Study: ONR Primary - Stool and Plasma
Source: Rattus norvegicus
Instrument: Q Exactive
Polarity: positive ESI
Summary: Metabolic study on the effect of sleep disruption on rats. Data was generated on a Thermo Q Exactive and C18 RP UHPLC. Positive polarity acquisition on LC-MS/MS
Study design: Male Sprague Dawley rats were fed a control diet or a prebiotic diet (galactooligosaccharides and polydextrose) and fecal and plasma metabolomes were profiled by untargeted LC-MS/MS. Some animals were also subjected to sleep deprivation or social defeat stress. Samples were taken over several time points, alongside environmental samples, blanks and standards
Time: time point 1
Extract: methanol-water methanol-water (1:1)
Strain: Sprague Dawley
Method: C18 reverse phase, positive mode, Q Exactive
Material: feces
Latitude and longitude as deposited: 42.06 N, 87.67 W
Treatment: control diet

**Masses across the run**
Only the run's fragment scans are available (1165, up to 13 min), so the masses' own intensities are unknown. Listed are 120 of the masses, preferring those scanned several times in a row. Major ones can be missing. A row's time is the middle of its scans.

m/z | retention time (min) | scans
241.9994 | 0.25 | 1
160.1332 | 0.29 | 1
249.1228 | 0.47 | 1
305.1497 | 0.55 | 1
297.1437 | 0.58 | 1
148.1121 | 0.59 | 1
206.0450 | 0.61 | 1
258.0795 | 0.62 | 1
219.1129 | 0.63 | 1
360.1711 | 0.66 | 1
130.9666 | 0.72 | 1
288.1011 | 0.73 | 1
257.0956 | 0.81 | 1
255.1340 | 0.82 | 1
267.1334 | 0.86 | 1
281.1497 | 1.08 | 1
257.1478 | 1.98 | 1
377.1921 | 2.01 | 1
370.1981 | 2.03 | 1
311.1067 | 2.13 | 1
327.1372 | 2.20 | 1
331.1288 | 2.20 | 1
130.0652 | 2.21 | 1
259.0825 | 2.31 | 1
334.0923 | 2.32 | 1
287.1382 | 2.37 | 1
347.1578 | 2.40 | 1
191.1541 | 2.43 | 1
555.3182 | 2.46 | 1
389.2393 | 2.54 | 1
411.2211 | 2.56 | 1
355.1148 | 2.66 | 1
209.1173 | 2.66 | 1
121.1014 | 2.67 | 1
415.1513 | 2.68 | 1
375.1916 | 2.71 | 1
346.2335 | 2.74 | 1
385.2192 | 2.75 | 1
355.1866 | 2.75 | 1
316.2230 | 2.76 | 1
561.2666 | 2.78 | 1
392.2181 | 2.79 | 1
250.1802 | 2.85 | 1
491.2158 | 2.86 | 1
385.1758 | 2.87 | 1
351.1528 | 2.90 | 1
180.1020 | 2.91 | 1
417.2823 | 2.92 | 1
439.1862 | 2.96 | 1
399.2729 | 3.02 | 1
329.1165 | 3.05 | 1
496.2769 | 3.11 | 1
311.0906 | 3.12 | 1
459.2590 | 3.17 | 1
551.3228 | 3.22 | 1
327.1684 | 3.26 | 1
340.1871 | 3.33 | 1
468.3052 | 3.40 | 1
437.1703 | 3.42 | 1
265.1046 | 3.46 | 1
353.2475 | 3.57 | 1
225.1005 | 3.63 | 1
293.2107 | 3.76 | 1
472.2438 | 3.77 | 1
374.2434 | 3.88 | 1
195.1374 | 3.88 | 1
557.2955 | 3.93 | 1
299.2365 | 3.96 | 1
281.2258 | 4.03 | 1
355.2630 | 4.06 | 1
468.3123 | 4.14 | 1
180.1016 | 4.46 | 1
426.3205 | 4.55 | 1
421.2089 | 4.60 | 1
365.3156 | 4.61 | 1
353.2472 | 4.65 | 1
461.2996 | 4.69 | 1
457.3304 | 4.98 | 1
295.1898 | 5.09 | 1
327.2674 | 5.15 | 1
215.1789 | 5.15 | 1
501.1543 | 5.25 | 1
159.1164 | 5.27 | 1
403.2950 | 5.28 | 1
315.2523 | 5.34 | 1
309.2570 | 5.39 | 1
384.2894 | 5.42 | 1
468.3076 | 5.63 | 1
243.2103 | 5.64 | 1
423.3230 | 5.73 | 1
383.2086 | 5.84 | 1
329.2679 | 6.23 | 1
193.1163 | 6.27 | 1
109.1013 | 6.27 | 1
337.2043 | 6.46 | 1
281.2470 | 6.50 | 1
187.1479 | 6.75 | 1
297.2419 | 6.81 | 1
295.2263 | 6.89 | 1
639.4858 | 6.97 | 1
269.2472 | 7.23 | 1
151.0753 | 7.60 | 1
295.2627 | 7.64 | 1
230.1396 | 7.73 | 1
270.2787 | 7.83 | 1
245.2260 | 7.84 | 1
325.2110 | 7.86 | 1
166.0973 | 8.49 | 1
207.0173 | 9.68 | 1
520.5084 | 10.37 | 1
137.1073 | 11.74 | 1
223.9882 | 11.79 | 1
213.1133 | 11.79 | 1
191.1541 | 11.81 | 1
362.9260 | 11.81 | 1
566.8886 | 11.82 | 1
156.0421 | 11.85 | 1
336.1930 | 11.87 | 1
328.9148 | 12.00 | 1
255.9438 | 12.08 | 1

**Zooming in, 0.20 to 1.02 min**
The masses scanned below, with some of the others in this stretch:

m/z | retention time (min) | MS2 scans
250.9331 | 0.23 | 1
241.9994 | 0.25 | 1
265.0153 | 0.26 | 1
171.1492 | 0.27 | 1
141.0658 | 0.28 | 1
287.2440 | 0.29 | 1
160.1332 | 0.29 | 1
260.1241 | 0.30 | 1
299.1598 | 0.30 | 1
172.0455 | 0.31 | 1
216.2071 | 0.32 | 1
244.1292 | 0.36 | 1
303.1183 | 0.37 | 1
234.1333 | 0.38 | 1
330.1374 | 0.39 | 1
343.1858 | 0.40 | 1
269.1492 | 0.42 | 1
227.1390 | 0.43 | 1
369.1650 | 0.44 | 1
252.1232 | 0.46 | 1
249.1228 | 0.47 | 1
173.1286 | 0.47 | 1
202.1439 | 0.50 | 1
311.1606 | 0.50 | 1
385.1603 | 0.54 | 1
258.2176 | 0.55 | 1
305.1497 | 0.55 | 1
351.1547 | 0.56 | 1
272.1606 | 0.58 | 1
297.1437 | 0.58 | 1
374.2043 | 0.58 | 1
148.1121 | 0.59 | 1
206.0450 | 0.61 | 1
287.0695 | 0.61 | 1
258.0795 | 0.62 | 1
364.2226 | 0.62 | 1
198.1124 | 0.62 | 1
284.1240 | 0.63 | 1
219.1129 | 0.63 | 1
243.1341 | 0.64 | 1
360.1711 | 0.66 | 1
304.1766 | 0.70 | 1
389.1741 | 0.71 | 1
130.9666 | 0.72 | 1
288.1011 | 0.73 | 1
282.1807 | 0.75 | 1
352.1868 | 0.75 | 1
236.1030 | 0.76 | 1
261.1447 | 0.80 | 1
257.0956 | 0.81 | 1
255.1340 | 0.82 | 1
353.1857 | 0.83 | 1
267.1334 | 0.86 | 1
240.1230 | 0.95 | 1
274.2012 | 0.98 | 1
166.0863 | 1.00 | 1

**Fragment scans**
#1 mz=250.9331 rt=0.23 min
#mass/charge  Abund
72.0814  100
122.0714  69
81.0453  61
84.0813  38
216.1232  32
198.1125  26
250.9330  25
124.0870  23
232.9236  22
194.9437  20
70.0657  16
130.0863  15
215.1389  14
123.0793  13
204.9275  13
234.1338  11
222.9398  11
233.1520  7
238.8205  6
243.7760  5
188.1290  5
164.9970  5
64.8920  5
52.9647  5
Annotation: Precursor loses H2O to 232.9236, CO to 222.9398, CH2O2 to 204.9275.

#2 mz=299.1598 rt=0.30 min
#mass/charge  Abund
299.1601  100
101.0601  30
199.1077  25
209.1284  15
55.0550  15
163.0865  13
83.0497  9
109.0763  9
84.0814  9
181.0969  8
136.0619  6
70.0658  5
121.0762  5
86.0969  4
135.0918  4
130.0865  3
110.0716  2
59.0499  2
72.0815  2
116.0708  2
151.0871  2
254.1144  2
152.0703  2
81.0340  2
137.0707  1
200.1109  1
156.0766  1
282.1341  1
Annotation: Formula only (level 4): C14H22N2O5, [M+H]+.
Annotated peaks: m/z 299.1601 precursor; m/z 209.1284 C11H17N2O2+ loss of C3H6O3; m/z 199.1077 C9H15N2O3+; m/z 181.0969 C9H13N2O2+; m/z 163.0865 C9H11N2O+; m/z 152.0703 C8H10NO2+; m/z 151.0871 C8H11N2O+; m/z 137.0707 C7H9N2O+; m/z 135.0918 C8H11N2+; m/z 130.0865 C6H12NO2+; m/z 121.0762 C7H9N2+; m/z 116.0708 C5H10NO2+; m/z 109.0763 C6H9N2+; m/z 101.0601 C5H9O2+; m/z 86.0969 C5H12N+; m/z 84.0814 C5H10N+; m/z 83.0497 C5H7O+; m/z 81.0340 C5H5O+; m/z 72.0815 C4H10N+; m/z 70.0658 C4H8N+; m/z 59.0499 C3H7O+; m/z 55.0550 C4H7+

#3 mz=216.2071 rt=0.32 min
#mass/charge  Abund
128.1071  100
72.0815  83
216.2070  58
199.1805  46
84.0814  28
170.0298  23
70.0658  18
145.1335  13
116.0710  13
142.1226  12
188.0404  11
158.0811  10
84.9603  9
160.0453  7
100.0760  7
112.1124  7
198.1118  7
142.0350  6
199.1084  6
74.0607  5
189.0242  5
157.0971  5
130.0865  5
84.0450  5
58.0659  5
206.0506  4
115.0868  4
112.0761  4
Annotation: C11H26N3O+; most likely C11H25N3O as [M+H]+. No structure assigned. Confidence 0.95. Likely class: Carboximidic acids and derivatives.
Annotated peaks: m/z 216.2070 precursor; m/z 199.1805 C11H23N2O+ loss of NH3; m/z 145.1335 C7H17N2O+ loss of C4H9N; m/z 142.1226 C8H16NO+ loss of C3H10N2; m/z 128.1071 C7H14NO+ loss of C4H12N2; m/z 112.1124 C7H14N+; m/z 100.0760 C5H10NO+; m/z 84.0814 C5H10N+; m/z 84.0450 C4H6NO+; m/z 74.0607 C3H8NO+; m/z 72.0815 C4H10N+; m/z 70.0658 C4H8N+; m/z 58.0659 C3H8N+
Ranked candidates for C11H25N3O [M+H]+: 0.11 CCCC(=O)NCCCNCCCCN (in silico); 0.04 N-[3-(4-aminobutylamino)propyl]-2-methylpropanamide, CC(C)C(=O)NCCCNCCCCN (in silico); 0.85 none of these

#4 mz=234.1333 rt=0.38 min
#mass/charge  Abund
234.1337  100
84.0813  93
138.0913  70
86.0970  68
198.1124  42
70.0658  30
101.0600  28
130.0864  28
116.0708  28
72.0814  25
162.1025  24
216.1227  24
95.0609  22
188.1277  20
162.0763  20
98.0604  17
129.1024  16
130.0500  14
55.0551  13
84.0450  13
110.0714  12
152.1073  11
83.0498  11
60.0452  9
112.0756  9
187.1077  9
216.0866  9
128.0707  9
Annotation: C10H20NO5+; most likely C10H19NO5 as [M+H]+. No structure assigned. Confidence 0.96.
Annotated peaks: m/z 234.1337 precursor; m/z 216.1227 C10H18NO4+ loss of H2O; m/z 198.1124 C10H16NO3+ loss of 2 H2O; m/z 188.1277 C9H18NO3+ loss of CH2O2; m/z 162.0763 C6H12NO4+ loss of C4H8O; m/z 152.1073 C9H14NO+; m/z 138.0913 C8H12NO+; m/z 130.0864 C6H12NO2+; m/z 130.0500 C5H8NO3+; m/z 128.0707 C6H10NO2+; m/z 116.0708 C5H10NO2+; m/z 112.0756 C6H10NO+; m/z 101.0600 C5H9O2+; m/z 98.0604 C5H8NO+; m/z 86.0970 C5H12N+; m/z 84.0813 C5H10N+; m/z 84.0450 C4H6NO+; m/z 83.0498 C5H7O+; m/z 72.0814 C4H10N+; m/z 70.0658 C4H8N+; m/z 60.0452 C2H6NO+; m/z 55.0551 C4H7+

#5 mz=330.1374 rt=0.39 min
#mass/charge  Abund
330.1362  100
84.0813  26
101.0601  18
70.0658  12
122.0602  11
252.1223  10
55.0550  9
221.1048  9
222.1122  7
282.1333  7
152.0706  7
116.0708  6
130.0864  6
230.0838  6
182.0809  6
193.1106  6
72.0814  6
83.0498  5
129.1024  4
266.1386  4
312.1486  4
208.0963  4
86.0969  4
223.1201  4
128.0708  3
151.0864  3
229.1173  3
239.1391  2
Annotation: Fragments with one fitting formula: 152.0706 C8H10NO2+, 151.0864 C8H11N2O+, 130.0864 C6H12NO2+, 129.1024 C6H13N2O+, 128.0708 C6H10NO2+, 122.0602 C7H8NO+, 116.0708 C5H10NO2+, 101.0601 C5H9O2+, 86.0969 C5H12N+, 84.0813 C5H10N+, 83.0498 C5H7O+, 72.0814 C4H10N+, 70.0658 C4H8N+. Commonly read as 84.0813 (lysine or pipecolate immonium), 70.0658 (proline immonium), though other structures fit.

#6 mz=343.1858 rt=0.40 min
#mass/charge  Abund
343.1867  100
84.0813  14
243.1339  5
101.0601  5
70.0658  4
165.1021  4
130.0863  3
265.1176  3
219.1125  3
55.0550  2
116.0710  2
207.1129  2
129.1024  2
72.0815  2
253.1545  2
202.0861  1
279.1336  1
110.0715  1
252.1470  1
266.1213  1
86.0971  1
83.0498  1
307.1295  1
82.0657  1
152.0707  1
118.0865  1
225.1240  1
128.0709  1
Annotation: Formula C16H26N2O6 ([M+H]+), rings plus double bonds: 5. No structure assigned.
Annotated peaks: m/z 343.1867 precursor; m/z 279.1336 C14H19N2O4+; m/z 253.1545 C13H21N2O3+ loss of C3H6O3; m/z 243.1339 C11H19N2O4+; m/z 225.1240 C11H17N2O3+; m/z 207.1129 C11H15N2O2+; m/z 165.1021 C9H13N2O+; m/z 152.0707 C8H10NO2+; m/z 130.0863 C6H12NO2+; m/z 129.1024 C6H13N2O+; m/z 128.0709 C6H10NO2+; m/z 118.0865 C5H12NO2+; m/z 116.0710 C5H10NO2+; m/z 101.0601 C5H9O2+; m/z 86.0971 C5H12N+; m/z 84.0813 C5H10N+; m/z 83.0498 C5H7O+; m/z 82.0657 C5H8N+; m/z 72.0815 C4H10N+; m/z 70.0658 C4H8N+; m/z 55.0550 C4H7+

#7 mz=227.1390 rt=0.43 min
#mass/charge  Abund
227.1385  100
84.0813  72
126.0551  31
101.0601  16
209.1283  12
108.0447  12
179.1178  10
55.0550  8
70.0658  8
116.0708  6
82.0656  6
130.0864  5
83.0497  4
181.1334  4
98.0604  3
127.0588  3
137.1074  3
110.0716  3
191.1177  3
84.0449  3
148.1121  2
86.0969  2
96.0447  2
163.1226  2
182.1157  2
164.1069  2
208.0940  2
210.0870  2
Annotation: Ion formula C11H19N2O3+; adduct and structure open. Confidence 0.98.
Annotated peaks: m/z 227.1385 precursor; m/z 209.1283 C11H17N2O2+ loss of H2O; m/z 191.1177 C11H15N2O+ loss of 2 H2O; m/z 181.1334 C10H17N2O+ loss of CH2O2; m/z 179.1178 C10H15N2O+ loss of CH4O2; m/z 137.1074 C8H13N2+ loss of C3H6O3; m/z 130.0864 C6H12NO2+ loss of C5H7NO; m/z 126.0551 C6H8NO2+; m/z 116.0708 C5H10NO2+; m/z 108.0447 C6H6NO+; m/z 101.0601 C5H9O2+; m/z 98.0604 C5H8NO+; m/z 84.0813 C5H10N+; m/z 83.0497 C5H7O+; m/z 82.0656 C5H8N+; m/z 70.0658 C4H8N+; m/z 55.0550 C4H7+

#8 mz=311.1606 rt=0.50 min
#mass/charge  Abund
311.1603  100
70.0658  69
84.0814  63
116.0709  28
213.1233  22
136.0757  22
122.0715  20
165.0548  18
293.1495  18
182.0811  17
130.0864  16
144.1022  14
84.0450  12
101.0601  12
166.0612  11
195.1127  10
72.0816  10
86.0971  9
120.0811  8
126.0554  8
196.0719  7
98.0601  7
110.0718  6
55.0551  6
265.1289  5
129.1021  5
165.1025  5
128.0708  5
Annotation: C15H23N2O5+; most likely C15H22N2O5 as [M+H]+. No structure assigned. Confidence 0.76.
Annotated peaks: m/z 311.1603 precursor; m/z 293.1495 C15H21N2O4+ loss of H2O; m/z 213.1233 C10H17N2O3+ loss of C5H6O2; m/z 195.1127 C10H15N2O2+; m/z 182.0811 C9H12NO3+; m/z 165.1025 C9H13N2O+; m/z 165.0548 C9H9O3+; m/z 144.1022 C7H14NO2+; m/z 136.0757 C8H10NO+; m/z 130.0864 C6H12NO2+; m/z 129.1021 C6H13N2O+; m/z 128.0708 C6H10NO2+; m/z 126.0554 C6H8NO2+; m/z 120.0811 C8H10N+; m/z 116.0709 C5H10NO2+; m/z 101.0601 C5H9O2+; m/z 98.0601 C5H8NO+; m/z 86.0971 C5H12N+; m/z 84.0814 C5H10N+; m/z 84.0450 C4H6NO+; m/z 72.0816 C4H10N+; m/z 70.0658 C4H8N+; m/z 55.0551 C4H7+
Ranked candidates for C15H22N2O5 [M+H]+: 0.11 NCCCCC(NC(Cc1ccc(O)cc1)C(=O)O)C(=O)O; 0.89 none of these

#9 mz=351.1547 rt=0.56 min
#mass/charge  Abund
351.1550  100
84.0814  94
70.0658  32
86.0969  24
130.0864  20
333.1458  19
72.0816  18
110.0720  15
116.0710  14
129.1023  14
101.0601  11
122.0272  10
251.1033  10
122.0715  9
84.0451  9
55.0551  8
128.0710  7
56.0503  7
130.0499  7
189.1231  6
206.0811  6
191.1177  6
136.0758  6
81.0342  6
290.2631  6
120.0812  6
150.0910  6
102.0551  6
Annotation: Ion formula probably C17H23N2O6+. Confidence 0.50.
Annotated peaks: m/z 351.1550 precursor; m/z 333.1458 C17H21N2O5+ loss of H2O; m/z 251.1033 C12H15N2O4+; m/z 206.0811 C11H12NO3+; m/z 191.1177 C11H15N2O+; m/z 189.1231 C8H17N2O3+; m/z 150.0910 C9H12NO+; m/z 136.0758 C8H10NO+; m/z 130.0864 C6H12NO2+; m/z 130.0499 C5H8NO3+; m/z 129.1023 C6H13N2O+; m/z 128.0710 C6H10NO2+; m/z 120.0812 C8H10N+; m/z 116.0710 C5H10NO2+; m/z 102.0551 C4H8NO2+; m/z 101.0601 C5H9O2+; m/z 86.0969 C5H12N+; m/z 84.0814 C5H10N+; m/z 84.0451 C4H6NO+; m/z 81.0342 C5H5O+; m/z 72.0816 C4H10N+; m/z 70.0658 C4H8N+; m/z 56.0503 C3H6N+; m/z 55.0551 C4H7+

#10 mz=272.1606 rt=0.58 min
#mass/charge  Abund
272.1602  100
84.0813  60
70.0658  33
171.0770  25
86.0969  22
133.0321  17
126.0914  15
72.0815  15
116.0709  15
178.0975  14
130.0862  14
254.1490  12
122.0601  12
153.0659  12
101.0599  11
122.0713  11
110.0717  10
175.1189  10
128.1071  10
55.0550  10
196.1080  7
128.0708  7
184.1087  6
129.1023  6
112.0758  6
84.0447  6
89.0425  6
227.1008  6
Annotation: Ion formula probably C12H22N3O4+. Confidence 0.50.
Annotated peaks: m/z 272.1602 precursor; m/z 196.1080 C9H14N3O2+ loss of C3H8O2; m/z 184.1087 C8H14N3O2+ loss of C4H8O2; m/z 178.0975 C9H12N3O+; m/z 171.0770 C7H11N2O3+; m/z 153.0659 C7H9N2O2+; m/z 130.0862 C6H12NO2+; m/z 129.1023 C6H13N2O+; m/z 128.1071 C7H14NO+; m/z 128.0708 C6H10NO2+; m/z 126.0914 C7H12NO+; m/z 122.0713 C6H8N3+; m/z 122.0601 C7H8NO+; m/z 116.0709 C5H10NO2+; m/z 112.0758 C6H10NO+; m/z 110.0717 C5H8N3+; m/z 101.0599 C5H9O2+; m/z 86.0969 C5H12N+; m/z 84.0813 C5H10N+; m/z 84.0447 C4H6NO+; m/z 72.0815 C4H10N+; m/z 70.0658 C4H8N+; m/z 55.0550 C4H7+

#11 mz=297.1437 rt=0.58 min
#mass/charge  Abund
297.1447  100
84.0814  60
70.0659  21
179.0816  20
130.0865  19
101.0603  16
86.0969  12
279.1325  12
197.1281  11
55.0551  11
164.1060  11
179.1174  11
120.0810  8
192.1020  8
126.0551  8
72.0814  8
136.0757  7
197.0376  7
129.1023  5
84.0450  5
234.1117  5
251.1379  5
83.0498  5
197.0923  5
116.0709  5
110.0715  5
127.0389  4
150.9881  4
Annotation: Ion formula C14H21N2O5+; adduct and structure open. Confidence 0.99.
Annotated peaks: m/z 297.1447 precursor; m/z 197.1281 C10H17N2O2+; m/z 197.0923 C9H13N2O3+; m/z 192.1020 C11H14NO2+; m/z 179.1174 C10H15N2O+; m/z 179.0816 C9H11N2O2+; m/z 136.0757 C8H10NO+; m/z 130.0865 C6H12NO2+; m/z 129.1023 C6H13N2O+; m/z 127.0389 C6H7O3+; m/z 126.0551 C6H8NO2+; m/z 120.0810 C8H10N+; m/z 116.0709 C5H10NO2+; m/z 101.0603 C5H9O2+; m/z 86.0969 C5H12N+; m/z 84.0814 C5H10N+; m/z 84.0450 C4H6NO+; m/z 83.0498 C5H7O+; m/z 72.0814 C4H10N+; m/z 70.0659 C4H8N+; m/z 55.0551 C4H7+

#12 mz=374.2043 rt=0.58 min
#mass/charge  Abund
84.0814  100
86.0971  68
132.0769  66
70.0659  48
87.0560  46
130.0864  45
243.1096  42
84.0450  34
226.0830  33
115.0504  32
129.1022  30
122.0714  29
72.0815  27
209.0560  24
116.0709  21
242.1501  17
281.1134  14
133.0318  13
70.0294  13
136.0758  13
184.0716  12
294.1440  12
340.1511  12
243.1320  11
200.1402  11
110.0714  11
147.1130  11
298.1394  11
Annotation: C15H28N5O6+; most likely C15H27N5O6 as [M+H]+. No structure assigned. Confidence 0.98. Likely class: Polypeptides.
Annotated peaks: m/z 298.1394 C13H20N3O5+ loss of C2H8N2O; m/z 281.1134 C13H17N2O5+; m/z 243.1320 C9H17N5O3+•; m/z 243.1096 C9H15N4O4+; m/z 242.1501 C11H20N3O3+; m/z 226.0830 C9H12N3O4+; m/z 200.1402 C9H18N3O2+; m/z 184.0716 C7H10N3O3+; m/z 147.1130 C6H15N2O2+; m/z 136.0758 C8H10NO+; m/z 132.0769 C4H10N3O2+; m/z 130.0864 C6H12NO2+; m/z 129.1022 C6H13N2O+; m/z 122.0714 C6H8N3+; m/z 116.0709 C5H10NO2+; m/z 115.0504 C4H7N2O2+; m/z 110.0714 C5H8N3+; m/z 87.0560 C3H7N2O+; m/z 86.0971 C5H12N+; m/z 84.0814 C5H10N+; m/z 84.0450 C4H6NO+; m/z 72.0815 C4H10N+; m/z 70.0659 C4H8N+; m/z 70.0294 C3H4NO+

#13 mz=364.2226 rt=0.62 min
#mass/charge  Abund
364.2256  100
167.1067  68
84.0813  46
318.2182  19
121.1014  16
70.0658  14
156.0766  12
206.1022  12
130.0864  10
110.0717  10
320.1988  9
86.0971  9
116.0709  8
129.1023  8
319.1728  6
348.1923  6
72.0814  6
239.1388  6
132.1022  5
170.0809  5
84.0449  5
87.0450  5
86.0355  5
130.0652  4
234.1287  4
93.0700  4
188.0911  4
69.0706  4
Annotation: Ion formula probably C19H30N3O4+. Confidence 0.82.
Annotated peaks: m/z 364.2256 precursor; m/z 348.1923 C18H26N3O4+ loss of CH4; m/z 318.2182 C18H28N3O2+ loss of CH2O2; m/z 239.1388 C12H19N2O3+; m/z 234.1287 C17H16N+; m/z 188.0911 C8H14NO4+; m/z 170.0809 C8H12NO3+; m/z 167.1067 C10H15O2+; m/z 156.0766 C6H10N3O2+; m/z 132.1022 C6H14NO2+; m/z 130.0864 C6H12NO2+; m/z 130.0652 C9H8N+; m/z 129.1023 C6H13N2O+; m/z 121.1014 C9H13+; m/z 116.0709 C5H10NO2+; m/z 110.0717 C5H8N3+; m/z 93.0700 C7H9+; m/z 87.0450 C4H7O2+; m/z 86.0971 C5H12N+; m/z 84.0813 C5H10N+; m/z 84.0449 C4H6NO+; m/z 72.0814 C4H10N+; m/z 70.0658 C4H8N+; m/z 69.0706 C5H9+

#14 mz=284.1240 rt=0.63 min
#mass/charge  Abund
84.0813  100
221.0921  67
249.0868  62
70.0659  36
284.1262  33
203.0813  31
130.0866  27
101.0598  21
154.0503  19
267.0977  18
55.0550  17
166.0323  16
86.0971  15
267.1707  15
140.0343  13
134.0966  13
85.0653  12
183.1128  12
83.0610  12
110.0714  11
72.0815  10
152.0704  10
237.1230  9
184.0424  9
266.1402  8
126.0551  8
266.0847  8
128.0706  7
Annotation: Ion formula C12H18N3O5+; adduct and structure open. Confidence 0.95. Likely class: Carboxylic acids and derivatives.
Annotated peaks: m/z 284.1262 precursor; m/z 267.0977 C12H15N2O5+ loss of NH3; m/z 249.0868 C12H13N2O4+ loss of H2O + NH3; m/z 221.0921 C11H13N2O3+ loss of CH5NO2; m/z 203.0813 C11H11N2O2+; m/z 183.1128 C9H15N2O2+; m/z 154.0503 C7H8NO3+; m/z 152.0704 C8H10NO2+; m/z 140.0343 C6H6NO3+; m/z 134.0966 C9H12N+; m/z 130.0866 C6H12NO2+; m/z 128.0706 C6H10NO2+; m/z 126.0551 C6H8NO2+; m/z 110.0714 C5H8N3+; m/z 101.0598 C5H9O2+; m/z 86.0971 C5H12N+; m/z 85.0653 C5H9O+; m/z 84.0813 C5H10N+; m/z 83.0610 C4H7N2+; m/z 72.0815 C4H10N+; m/z 70.0659 C4H8N+; m/z 55.0550 C4H7+

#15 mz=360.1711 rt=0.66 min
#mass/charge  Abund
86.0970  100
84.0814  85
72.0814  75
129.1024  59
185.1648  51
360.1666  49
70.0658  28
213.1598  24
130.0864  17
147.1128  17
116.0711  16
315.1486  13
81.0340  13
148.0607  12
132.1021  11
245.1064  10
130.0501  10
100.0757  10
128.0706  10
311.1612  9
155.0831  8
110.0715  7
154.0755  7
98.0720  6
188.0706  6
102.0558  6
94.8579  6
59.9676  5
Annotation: Fragments with one fitting formula: 148.0607 C5H10NO4+, 147.1128 C6H15N2O2+, 132.1021 C6H14NO2+, 130.0864 C6H12NO2+, 130.0501 C5H8NO3+, 129.1024 C6H13N2O+, 128.0706 C6H10NO2+, 116.0711 C5H10NO2+, 110.0715 C5H8N3+, 100.0757 C5H10NO+, 86.0970 C5H12N+, 84.0814 C5H10N+, 81.0340 C5H5O+, 72.0814 C4H10N+. Commonly read as 86.0970 (leucine or isoleucine immonium), 84.0814 (lysine or pipecolate immonium), though other structures fit.

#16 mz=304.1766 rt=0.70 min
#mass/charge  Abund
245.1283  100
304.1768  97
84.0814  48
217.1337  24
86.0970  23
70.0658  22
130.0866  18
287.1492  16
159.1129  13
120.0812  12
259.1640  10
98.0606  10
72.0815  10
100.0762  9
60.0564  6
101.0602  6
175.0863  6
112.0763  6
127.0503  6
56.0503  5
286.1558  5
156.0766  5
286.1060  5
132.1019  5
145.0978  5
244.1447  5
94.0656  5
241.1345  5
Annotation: C15H22N5O2+; most likely C15H21N5O2 as [M+H]+. No structure assigned. Confidence 0.83.
Annotated peaks: m/z 304.1768 precursor; m/z 245.1283 C14H17N2O2+ loss of CH5N3; m/z 244.1447 C14H18N3O+ loss of CH4N2O; m/z 217.1337 C13H17N2O+ loss of C2H5N3O; m/z 175.0863 C10H11N2O+; m/z 159.1129 C7H15N2O2+; m/z 156.0766 C6H10N3O2+; m/z 145.0978 C6H13N2O2+; m/z 132.1019 C6H14NO2+; m/z 130.0866 C6H12NO2+; m/z 127.0503 C5H7N2O2+; m/z 120.0812 C8H10N+; m/z 112.0763 C6H10NO+; m/z 101.0602 C5H9O2+; m/z 100.0762 C5H10NO+; m/z 98.0606 C5H8NO+; m/z 94.0656 C6H8N+; m/z 86.0970 C5H12N+; m/z 84.0814 C5H10N+; m/z 72.0815 C4H10N+; m/z 70.0658 C4H8N+; m/z 56.0503 C3H6N+
Ranked candidates for C15H21N5O2 [M+H]+: 0.46 N=C(N)NCCCC1NC(=O)C(Cc2ccccc2)NC1=O; 0.54 none of these

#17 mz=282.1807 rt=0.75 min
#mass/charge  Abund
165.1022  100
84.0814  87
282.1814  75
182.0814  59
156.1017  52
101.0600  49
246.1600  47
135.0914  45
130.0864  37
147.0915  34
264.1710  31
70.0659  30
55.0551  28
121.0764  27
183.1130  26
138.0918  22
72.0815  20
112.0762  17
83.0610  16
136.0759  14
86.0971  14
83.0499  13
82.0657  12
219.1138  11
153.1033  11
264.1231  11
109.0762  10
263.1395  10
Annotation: Ion formula C14H24N3O3+; adduct and structure open. Confidence 0.94.
Annotated peaks: m/z 282.1814 precursor; m/z 264.1710 C14H22N3O2+ loss of H2O; m/z 246.1600 C14H20N3O+ loss of 2 H2O; m/z 219.1138 C12H15N2O2+; m/z 183.1130 C9H15N2O2+ loss of C5H9NO; m/z 182.0814 C9H12NO3+; m/z 165.1022 C9H13N2O+; m/z 156.1017 C8H14NO2+; m/z 153.1033 C8H13N2O+; m/z 147.0915 C9H11N2+; m/z 138.0918 C8H12NO+; m/z 136.0759 C8H10NO+; m/z 135.0914 C8H11N2+; m/z 130.0864 C6H12NO2+; m/z 121.0764 C7H9N2+; m/z 112.0762 C6H10NO+; m/z 109.0762 C6H9N2+; m/z 101.0600 C5H9O2+; m/z 86.0971 C5H12N+; m/z 84.0814 C5H10N+; m/z 83.0610 C4H7N2+; m/z 83.0499 C5H7O+; m/z 82.0657 C5H8N+; m/z 72.0815 C4H10N+; m/z 70.0659 C4H8N+; m/z 55.0551 C4H7+

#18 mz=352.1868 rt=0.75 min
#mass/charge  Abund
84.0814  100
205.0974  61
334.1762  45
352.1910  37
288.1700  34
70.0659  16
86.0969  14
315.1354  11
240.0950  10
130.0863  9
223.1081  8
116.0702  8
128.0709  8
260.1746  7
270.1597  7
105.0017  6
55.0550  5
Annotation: Ion formula C17H26N3O5+; adduct and structure open. Confidence 0.98.
Annotated peaks: m/z 352.1910 precursor; m/z 334.1762 C17H24N3O4+ loss of H2O; m/z 270.1597 C16H20N3O+; m/z 223.1081 C11H15N2O3+; m/z 205.0974 C11H13N2O2+; m/z 130.0863 C6H12NO2+; m/z 128.0709 C6H10NO2+; m/z 116.0702 C5H10NO2+; m/z 86.0969 C5H12N+; m/z 84.0814 C5H10N+; m/z 70.0659 C4H8N+; m/z 55.0550 C4H7+

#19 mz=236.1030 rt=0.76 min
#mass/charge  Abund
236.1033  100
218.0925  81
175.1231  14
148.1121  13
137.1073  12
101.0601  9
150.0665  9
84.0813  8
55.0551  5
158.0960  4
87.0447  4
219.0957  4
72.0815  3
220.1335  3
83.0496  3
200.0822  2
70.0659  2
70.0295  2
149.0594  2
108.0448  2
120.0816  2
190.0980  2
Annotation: C11H14N3O3+; most likely C11H13N3O3 as [M+H]+. No structure assigned. Confidence 0.84.
Annotated peaks: m/z 236.1033 precursor; m/z 218.0925 C11H12N3O2+ loss of H2O; m/z 150.0665 C7H8N3O+ loss of C4H6O2; m/z 148.1121 C10H14N+ loss of CN2O3; m/z 137.1073 C8H13N2+ loss of C3HNO3; m/z 101.0601 C5H9O2+; m/z 87.0447 C4H7O2+; m/z 84.0813 C5H10N+; m/z 72.0815 C4H10N+; m/z 55.0551 C4H7+
Ranked candidates for C11H13N3O3 [M+H]+: 0.37 4-[(2-oxo-1,3-dihydrobenzimidazol-5-yl)amino]butanoic acid, O=C(O)CCCNc1ccc2[nH]c(=O)[nH]c2c1; 0.63 none of these

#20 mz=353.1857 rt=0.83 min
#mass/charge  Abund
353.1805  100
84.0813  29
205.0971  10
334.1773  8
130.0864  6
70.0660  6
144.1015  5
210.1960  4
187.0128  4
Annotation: Formula candidates: C21H25N2O3+, score 0.53. If C21H25N2O3+: peaks explained: 205.0971 C11H13N2O2+, 144.1015 C7H14NO2+, 130.0864 C6H12NO2+, 84.0813 C5H10N+, 70.0660 C4H8N+.

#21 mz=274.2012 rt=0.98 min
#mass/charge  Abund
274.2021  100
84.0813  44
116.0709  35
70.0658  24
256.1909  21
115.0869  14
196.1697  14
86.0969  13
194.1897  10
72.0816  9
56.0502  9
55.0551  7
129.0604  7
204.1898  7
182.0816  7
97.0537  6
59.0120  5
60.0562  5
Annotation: Ion formula C14H28NO4+; adduct and structure open. Confidence 0.97.
Annotated peaks: m/z 274.2021 precursor; m/z 256.1909 C14H26NO3+ loss of H2O; m/z 196.1697 C12H22NO+ loss of C2H6O3; m/z 194.1897 C13H24N+ loss of CH4O4; m/z 116.0709 C5H10NO2+; m/z 86.0969 C5H12N+; m/z 84.0813 C5H10N+; m/z 72.0816 C4H10N+; m/z 70.0658 C4H8N+; m/z 59.0120 C2H3O2+; m/z 56.0502 C3H6N+; m/z 55.0551 C4H7+
Ranked candidates for C14H27NO4 [M+H]+: 0.12 2-(nonylamino)pentanedioic acid, CCCCCCCCCNC(CCC(=O)O)C(=O)O; 0.04 CC1NC(CCCCCC(O)CC(=O)O)CCC1O (in silico); 0.84 none of these

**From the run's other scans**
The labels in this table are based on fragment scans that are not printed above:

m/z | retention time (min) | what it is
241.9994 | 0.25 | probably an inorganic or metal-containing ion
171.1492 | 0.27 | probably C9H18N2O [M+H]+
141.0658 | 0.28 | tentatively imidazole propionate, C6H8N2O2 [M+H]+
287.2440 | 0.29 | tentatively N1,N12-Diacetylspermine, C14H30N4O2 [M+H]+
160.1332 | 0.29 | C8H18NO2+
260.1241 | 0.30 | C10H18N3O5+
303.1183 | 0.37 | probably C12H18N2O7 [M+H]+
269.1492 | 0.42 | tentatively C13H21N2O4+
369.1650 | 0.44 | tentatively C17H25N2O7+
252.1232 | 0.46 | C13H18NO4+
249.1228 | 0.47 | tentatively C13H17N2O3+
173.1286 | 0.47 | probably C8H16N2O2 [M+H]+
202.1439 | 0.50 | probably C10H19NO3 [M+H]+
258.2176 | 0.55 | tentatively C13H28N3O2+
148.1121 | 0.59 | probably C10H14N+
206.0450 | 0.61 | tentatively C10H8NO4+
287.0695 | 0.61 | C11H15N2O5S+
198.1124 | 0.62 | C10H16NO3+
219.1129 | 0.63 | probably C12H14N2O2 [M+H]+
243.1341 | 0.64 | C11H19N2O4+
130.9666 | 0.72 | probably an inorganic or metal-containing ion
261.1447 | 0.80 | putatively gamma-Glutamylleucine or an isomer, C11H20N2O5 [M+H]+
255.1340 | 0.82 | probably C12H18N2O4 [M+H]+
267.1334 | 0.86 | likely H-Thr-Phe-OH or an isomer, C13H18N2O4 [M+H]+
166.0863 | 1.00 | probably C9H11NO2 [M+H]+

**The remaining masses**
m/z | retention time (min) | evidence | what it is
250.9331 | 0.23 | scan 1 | not assigned
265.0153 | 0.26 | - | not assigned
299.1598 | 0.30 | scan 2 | probably C14H22N2O5 [M+H]+
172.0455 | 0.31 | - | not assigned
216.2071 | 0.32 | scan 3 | probably C11H25N3O [M+H]+
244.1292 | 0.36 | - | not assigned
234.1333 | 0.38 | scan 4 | probably C10H19NO5 [M+H]+
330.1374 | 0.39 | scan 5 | not assigned
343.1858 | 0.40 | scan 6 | probably C16H26N2O6 [M+H]+
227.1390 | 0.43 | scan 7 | C11H19N2O3+
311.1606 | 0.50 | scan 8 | probably C15H22N2O5 [M+H]+
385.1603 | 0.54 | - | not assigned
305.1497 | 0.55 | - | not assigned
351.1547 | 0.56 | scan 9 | tentatively C17H23N2O6+
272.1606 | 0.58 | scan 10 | tentatively C12H22N3O4+
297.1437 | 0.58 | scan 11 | C14H21N2O5+
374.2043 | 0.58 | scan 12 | probably C15H27N5O6 [M+H]+
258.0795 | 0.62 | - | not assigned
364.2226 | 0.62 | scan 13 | tentatively C19H30N3O4+
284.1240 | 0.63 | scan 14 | C12H18N3O5+
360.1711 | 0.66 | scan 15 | not assigned
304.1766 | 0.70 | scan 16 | probably C15H21N5O2 [M+H]+
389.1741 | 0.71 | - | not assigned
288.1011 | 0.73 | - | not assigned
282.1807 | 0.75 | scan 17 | C14H24N3O3+
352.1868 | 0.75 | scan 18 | C17H26N3O5+
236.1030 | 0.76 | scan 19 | probably C11H13N3O3 [M+H]+
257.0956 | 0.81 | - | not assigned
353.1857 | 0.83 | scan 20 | not assigned
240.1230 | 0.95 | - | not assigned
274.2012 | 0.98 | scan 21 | C14H28NO4+